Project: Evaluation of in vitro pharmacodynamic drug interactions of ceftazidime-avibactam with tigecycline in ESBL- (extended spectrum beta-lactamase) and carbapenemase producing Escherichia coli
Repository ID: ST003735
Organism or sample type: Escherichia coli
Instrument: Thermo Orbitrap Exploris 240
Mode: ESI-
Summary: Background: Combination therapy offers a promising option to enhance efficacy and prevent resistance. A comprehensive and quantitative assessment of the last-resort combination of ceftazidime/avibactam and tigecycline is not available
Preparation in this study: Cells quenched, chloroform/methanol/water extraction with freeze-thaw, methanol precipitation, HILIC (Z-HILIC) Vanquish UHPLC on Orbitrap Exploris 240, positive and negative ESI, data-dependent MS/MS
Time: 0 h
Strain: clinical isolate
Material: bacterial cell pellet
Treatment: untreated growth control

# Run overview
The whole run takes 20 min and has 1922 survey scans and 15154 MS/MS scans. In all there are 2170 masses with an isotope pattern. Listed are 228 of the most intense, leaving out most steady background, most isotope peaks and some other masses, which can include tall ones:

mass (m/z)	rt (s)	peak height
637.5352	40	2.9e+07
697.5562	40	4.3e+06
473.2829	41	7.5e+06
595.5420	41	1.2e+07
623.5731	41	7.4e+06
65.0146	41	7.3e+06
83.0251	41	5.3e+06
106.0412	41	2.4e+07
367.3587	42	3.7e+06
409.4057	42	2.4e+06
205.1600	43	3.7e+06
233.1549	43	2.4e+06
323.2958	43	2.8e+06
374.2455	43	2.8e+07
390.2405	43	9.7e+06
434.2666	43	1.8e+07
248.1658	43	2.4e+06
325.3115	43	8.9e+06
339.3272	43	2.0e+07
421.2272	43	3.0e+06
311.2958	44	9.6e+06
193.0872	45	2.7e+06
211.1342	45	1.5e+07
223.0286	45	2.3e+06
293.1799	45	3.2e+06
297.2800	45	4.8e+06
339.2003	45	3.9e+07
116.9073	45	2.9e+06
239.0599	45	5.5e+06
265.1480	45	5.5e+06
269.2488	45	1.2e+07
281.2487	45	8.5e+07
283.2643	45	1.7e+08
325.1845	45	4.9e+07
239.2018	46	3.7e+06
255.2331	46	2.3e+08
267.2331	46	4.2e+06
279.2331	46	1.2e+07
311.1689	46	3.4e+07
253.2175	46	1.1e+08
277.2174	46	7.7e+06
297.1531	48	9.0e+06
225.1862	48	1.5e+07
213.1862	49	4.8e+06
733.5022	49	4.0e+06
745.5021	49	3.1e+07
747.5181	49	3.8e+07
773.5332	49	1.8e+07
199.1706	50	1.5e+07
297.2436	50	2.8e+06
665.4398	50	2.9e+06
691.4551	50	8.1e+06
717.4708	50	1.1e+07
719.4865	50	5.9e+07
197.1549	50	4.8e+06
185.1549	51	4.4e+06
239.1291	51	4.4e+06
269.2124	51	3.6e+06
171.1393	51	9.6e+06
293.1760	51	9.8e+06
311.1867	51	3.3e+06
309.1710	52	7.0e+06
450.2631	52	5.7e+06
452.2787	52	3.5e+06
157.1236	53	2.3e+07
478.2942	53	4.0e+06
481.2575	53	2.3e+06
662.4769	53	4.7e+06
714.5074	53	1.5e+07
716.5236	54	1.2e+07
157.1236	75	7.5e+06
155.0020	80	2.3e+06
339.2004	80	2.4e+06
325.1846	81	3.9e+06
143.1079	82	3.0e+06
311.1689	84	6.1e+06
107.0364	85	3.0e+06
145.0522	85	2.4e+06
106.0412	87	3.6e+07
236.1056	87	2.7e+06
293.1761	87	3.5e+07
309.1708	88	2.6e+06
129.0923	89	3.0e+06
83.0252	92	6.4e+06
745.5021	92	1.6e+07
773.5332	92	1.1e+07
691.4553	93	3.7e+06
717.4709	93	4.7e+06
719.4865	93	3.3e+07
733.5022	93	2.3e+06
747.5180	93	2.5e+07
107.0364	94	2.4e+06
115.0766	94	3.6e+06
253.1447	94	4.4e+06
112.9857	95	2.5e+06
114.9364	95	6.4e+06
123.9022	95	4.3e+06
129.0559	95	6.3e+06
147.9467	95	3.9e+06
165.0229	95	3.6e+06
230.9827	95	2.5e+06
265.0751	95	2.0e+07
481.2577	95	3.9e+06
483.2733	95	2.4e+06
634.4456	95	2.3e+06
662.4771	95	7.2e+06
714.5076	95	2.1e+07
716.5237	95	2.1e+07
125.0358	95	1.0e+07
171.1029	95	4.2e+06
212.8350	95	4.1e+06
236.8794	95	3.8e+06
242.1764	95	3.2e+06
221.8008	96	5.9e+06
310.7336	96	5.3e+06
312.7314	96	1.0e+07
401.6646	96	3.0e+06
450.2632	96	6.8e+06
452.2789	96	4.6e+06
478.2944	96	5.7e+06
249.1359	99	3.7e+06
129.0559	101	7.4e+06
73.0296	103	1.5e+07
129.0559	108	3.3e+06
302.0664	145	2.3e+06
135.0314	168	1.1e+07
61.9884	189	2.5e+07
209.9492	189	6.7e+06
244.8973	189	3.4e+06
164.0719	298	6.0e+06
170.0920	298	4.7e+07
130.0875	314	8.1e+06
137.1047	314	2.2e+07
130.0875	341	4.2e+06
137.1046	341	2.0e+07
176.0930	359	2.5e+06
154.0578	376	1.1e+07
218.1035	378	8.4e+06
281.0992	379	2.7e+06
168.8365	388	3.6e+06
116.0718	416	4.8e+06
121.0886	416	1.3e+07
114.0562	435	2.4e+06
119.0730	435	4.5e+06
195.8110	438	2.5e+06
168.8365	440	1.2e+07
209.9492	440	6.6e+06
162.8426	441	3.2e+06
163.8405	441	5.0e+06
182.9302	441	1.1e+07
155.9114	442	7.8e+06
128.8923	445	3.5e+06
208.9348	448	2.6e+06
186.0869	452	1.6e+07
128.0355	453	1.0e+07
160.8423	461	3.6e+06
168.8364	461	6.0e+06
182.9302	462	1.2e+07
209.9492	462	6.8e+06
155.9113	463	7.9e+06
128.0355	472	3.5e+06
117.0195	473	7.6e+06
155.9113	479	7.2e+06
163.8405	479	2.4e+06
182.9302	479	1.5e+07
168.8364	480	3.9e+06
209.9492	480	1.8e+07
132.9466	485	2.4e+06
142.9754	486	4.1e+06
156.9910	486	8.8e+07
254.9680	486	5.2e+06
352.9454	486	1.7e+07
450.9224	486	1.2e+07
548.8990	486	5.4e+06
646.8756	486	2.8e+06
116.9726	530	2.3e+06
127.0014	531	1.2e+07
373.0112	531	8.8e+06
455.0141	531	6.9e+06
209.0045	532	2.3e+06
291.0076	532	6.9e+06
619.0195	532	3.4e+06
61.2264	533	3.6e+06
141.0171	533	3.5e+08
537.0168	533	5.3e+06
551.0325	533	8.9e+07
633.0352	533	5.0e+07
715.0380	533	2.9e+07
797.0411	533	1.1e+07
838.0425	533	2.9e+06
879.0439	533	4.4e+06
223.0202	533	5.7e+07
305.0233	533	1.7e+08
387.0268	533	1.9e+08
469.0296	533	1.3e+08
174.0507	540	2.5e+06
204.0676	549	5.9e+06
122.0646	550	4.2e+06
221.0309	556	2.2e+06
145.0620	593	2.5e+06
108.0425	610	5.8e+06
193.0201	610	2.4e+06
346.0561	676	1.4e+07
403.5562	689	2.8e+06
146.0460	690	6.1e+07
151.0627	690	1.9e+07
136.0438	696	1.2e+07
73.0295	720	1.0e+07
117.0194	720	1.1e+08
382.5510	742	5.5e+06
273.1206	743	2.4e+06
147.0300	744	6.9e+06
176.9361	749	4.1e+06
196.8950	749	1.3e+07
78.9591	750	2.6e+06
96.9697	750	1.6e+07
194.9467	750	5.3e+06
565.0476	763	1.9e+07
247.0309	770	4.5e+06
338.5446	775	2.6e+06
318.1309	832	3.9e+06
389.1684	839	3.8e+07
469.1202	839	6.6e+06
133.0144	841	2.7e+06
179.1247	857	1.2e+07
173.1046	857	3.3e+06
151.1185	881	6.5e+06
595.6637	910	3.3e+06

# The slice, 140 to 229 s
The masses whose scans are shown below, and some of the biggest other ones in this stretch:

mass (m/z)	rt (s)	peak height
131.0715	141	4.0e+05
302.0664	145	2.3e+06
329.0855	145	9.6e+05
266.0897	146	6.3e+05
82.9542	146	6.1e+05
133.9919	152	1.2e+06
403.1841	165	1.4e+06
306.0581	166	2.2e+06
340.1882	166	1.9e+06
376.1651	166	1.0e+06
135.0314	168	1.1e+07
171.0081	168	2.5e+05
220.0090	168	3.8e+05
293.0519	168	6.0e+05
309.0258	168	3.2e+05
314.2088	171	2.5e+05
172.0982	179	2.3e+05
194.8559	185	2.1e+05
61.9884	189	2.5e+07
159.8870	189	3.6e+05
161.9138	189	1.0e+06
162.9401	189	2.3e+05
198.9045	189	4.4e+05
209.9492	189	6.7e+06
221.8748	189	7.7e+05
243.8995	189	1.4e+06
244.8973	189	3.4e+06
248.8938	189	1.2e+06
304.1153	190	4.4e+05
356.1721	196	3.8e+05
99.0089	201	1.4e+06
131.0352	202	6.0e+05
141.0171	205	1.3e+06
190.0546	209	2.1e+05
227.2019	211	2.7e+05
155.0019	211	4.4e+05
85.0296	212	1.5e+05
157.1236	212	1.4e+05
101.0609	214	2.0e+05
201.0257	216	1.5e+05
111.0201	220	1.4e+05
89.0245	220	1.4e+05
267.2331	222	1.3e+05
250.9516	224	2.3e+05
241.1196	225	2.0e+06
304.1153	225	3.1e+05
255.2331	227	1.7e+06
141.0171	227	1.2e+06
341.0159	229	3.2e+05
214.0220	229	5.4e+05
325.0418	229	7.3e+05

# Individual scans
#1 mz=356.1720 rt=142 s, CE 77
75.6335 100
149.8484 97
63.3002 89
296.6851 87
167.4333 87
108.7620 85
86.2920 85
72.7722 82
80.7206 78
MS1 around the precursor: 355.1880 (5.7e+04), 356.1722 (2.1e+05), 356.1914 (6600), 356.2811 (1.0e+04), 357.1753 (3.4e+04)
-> Ion formula probably C17H26NO7-. This scan alone may not settle the call. Some main peaks are unassigned, so the spectrum may be mixed.

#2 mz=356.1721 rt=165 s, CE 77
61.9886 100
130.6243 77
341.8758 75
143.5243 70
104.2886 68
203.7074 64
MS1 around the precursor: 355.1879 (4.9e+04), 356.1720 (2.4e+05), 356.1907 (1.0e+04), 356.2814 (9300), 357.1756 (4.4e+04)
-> Ion formula probably C17H26NO7-. This scan alone may not settle the call. Some main peaks are unassigned, so the spectrum may be mixed.

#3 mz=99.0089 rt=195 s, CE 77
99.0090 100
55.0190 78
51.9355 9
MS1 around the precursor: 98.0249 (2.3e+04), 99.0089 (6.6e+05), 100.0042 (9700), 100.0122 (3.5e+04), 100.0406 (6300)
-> Ion C4H3O3-, likely [M-H]- of C4H4O3; structure open. (p = 0.97).
Assigned peaks:
55.0190: C3H3O- loss of CO2
99.0090: precursor
Candidates for C4H4O3 [M-H]-, with the chance of each:
11% Succinic anhydride, O=C1CCC(=O)O1
6% 4-oxooxetane-2-carbaldehyde, O=CC1CC(=O)O1
3% O=C(O)C1=CC1O (in silico)
80% none of these

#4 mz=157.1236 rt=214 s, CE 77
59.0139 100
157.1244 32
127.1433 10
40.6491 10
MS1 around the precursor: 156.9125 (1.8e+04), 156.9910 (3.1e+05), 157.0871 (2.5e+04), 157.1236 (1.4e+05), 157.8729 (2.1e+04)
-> Ion C9H17O2-, likely [M-H]- of C9H18O2; structure open. This scan alone may not settle the call. (p = 0.82) The spectrum may be mixed.
Assigned peaks:
59.0139: C2H3O2- loss of C7H14
157.1244: precursor
Candidates for C9H18O2 [M-H]-, with the chance of each:
26% Heptyl acetate, CCCCCCCOC(C)=O
74% none of these

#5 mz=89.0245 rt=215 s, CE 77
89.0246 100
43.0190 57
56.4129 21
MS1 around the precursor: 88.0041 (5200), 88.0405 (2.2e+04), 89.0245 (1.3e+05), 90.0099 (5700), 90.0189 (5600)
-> The ion is C3H5O3-. This scan alone may not settle the call. (p = 0.98).
Assigned peaks:
43.0190: C2H3O- loss of CH2O2
89.0246: precursor

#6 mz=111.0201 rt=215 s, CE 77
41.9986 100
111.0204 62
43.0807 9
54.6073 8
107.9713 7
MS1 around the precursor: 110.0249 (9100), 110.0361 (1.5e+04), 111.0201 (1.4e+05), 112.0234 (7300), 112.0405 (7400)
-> The ion is C4H3N2O2-. This scan alone may not settle the call. (p = 0.98).
Assigned peaks:
41.9986: CNO- loss of C3H3NO
111.0204: precursor

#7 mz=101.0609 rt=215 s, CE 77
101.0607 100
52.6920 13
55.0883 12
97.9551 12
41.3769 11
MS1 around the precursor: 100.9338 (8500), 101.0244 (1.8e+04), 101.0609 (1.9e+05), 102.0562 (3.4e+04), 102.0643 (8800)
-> Ion formula probably C5H9O2-. This scan alone may not settle the call.

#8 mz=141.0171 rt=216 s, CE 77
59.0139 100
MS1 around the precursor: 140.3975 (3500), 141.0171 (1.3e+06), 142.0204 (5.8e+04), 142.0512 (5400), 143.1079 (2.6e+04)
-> Ion formula probably C4H6NaO4-. Another ion of the same compound would help confirm this. (p = 0.88).
Assigned peaks:
59.0139: C2H3O2- loss of C2H3NaO2

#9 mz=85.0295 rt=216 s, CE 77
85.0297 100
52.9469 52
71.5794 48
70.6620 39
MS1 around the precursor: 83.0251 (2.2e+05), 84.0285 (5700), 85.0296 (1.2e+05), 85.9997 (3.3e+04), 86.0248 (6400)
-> The ion is C4H5O2-. This scan alone may not settle the call. Some main peaks are unassigned, so the spectrum may be mixed.

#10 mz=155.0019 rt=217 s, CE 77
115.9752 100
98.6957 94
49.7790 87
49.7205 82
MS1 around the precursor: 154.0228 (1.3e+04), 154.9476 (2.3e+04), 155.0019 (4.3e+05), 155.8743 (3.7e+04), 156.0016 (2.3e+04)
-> Ion formula probably C3H7O5S-. This scan alone may not settle the call. Some main peaks are unassigned, so the spectrum may be mixed.

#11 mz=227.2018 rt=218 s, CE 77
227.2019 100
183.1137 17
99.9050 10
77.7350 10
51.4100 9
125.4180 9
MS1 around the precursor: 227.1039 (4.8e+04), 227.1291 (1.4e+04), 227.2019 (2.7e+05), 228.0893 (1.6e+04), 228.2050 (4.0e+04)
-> The ion is C14H27O2-. This scan alone may not settle the call.

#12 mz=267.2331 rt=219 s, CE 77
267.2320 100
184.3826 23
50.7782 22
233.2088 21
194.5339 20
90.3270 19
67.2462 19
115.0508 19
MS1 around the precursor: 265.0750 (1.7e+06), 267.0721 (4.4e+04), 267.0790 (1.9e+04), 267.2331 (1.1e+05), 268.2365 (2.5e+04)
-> The ion is C17H31O2-. This scan alone may not settle the call. Some main peaks are unassigned, so the spectrum may be mixed.

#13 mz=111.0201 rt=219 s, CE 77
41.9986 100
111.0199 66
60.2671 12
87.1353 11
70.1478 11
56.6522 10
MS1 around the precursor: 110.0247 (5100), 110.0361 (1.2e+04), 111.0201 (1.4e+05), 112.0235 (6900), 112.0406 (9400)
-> The ion is C4H3N2O2-. This scan alone may not settle the call. (p = 0.98).
Assigned peaks:
41.9986: CNO- loss of C3H3NO
111.0199: precursor

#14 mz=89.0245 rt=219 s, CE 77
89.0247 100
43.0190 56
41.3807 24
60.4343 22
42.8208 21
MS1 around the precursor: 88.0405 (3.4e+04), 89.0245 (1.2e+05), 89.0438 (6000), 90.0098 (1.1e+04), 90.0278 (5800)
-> The ion is C3H5O3-. This scan alone may not settle the call.

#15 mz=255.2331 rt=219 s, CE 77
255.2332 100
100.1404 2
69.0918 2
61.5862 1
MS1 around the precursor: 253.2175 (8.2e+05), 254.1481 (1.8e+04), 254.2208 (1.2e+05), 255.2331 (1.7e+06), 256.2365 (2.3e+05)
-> The ion is C16H31O2-. This scan alone may not settle the call.

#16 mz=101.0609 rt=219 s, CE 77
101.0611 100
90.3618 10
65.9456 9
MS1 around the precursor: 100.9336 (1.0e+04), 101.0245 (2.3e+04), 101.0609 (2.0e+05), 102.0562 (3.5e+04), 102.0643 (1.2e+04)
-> The ion is C5H9O2-. This scan alone may not settle the call.

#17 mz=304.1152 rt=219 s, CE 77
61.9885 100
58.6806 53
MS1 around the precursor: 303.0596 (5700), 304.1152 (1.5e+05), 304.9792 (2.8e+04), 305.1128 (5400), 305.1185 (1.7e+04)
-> Ion formula probably C11H18N3O7-. This scan alone may not settle the call. (p = 0.82)

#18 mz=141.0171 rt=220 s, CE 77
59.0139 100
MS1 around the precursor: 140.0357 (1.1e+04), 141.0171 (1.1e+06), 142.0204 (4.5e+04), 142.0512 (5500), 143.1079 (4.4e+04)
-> Reads as salt cluster ion (C4H6O4Na-). This scan alone may not settle the call. (p = 0.95)

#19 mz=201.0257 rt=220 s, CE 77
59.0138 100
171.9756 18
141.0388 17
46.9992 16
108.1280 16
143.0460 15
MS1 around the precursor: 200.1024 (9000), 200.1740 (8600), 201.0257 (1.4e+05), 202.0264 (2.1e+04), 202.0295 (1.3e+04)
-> No annotation.

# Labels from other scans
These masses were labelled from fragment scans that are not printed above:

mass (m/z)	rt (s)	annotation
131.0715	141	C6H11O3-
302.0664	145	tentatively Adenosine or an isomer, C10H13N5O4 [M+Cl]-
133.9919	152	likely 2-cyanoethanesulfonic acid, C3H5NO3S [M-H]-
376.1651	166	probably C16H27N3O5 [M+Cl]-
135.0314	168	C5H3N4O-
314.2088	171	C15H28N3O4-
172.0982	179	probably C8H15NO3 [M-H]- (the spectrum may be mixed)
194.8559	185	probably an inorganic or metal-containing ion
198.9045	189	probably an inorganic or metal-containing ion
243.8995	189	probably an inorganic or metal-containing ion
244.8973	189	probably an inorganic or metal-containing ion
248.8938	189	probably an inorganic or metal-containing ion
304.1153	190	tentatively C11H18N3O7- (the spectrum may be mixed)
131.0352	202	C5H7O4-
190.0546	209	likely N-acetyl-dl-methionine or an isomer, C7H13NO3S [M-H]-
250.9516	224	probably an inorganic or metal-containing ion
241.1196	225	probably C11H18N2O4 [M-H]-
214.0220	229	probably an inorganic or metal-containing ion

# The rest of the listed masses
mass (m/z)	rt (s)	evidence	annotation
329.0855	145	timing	probably [M+NO3]- of the molecule that gives 302.0664 (tentatively Adenosine or an isomer)
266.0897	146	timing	probably [M-H]- of the molecule that gives 302.0664 (tentatively Adenosine or an isomer)
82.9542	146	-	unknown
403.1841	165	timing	probably [M+NO3]- of the molecule that gives 376.1651 (C16H27N3O5)
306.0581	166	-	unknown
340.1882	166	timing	probably [M-H]- of the molecule that gives 376.1651 (C16H27N3O5)
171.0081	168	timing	probably [M+Cl]- of the molecule that gives 135.0314 (C5H4N4O)
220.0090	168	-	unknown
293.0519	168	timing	probably [2M+Na-2H]- of the molecule that gives 135.0314 (C5H4N4O)
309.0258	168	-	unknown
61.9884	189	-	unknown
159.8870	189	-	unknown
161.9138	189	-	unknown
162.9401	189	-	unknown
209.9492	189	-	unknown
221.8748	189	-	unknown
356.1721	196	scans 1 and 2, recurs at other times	tentatively C17H26NO7- (the spectrum may be mixed) (perhaps background, or a peak's tail)
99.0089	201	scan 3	probably C4H4O3 [M-H]-
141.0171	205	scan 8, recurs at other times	tentatively C4H6NaO4- (perhaps background, or a peak's tail)
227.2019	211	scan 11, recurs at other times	probably C14H27O2- (perhaps background, or a peak's tail)
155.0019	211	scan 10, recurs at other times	tentatively C3H7O5S- (the spectrum may be mixed) (perhaps background, or a peak's tail)
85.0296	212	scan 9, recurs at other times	probably C4H5O2- (the spectrum may be mixed) (perhaps background, or a peak's tail)
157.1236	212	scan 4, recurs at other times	probably C9H18O2 [M-H]- (the spectrum may be mixed) (perhaps background, or a peak's tail)
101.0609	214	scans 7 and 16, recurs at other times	tentatively C5H9O2- (perhaps background, or a peak's tail)
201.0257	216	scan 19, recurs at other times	unknown (perhaps background, or a peak's tail)
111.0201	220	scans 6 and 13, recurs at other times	probably C4H3N2O2- (perhaps background, or a peak's tail)
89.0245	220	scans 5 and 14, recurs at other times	probably C3H5O3- (perhaps background, or a peak's tail)
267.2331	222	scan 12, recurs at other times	probably C17H31O2- (the spectrum may be mixed) (perhaps background, or a peak's tail)
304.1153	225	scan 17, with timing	probably [M+NO3]- of the molecule that gives 241.1196 (C11H18N2O4)
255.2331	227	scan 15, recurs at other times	probably C16H31O2- (perhaps background, or a peak's tail)
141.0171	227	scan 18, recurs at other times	probably a salt cluster ion (perhaps background, or a peak's tail)
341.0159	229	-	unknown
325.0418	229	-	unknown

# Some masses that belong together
- At 145 s, 3 masses probably come from one molecule, tentatively Adenosine or an isomer (C10H13N5O4): 302.0664 [M+Cl]-, 266.0897 [M-H]- and 329.0855 [M+NO3]-.
- At 166 s, 3 masses probably come from one molecule, C16H27N3O5: 376.1651 [M+Cl]-, 340.1882 [M-H]- and 403.1841 [M+NO3]-.
- At 168 s, 3 masses probably come from one molecule, C5H4N4O: 135.0314 [M-H]-, 171.0081 [M+Cl]- and 293.0519 [2M+Na-2H]-.
- At 225 s, 2 masses probably come from one molecule, C11H18N2O4: 241.1196 [M-H]- and 304.1153 [M+NO3]-.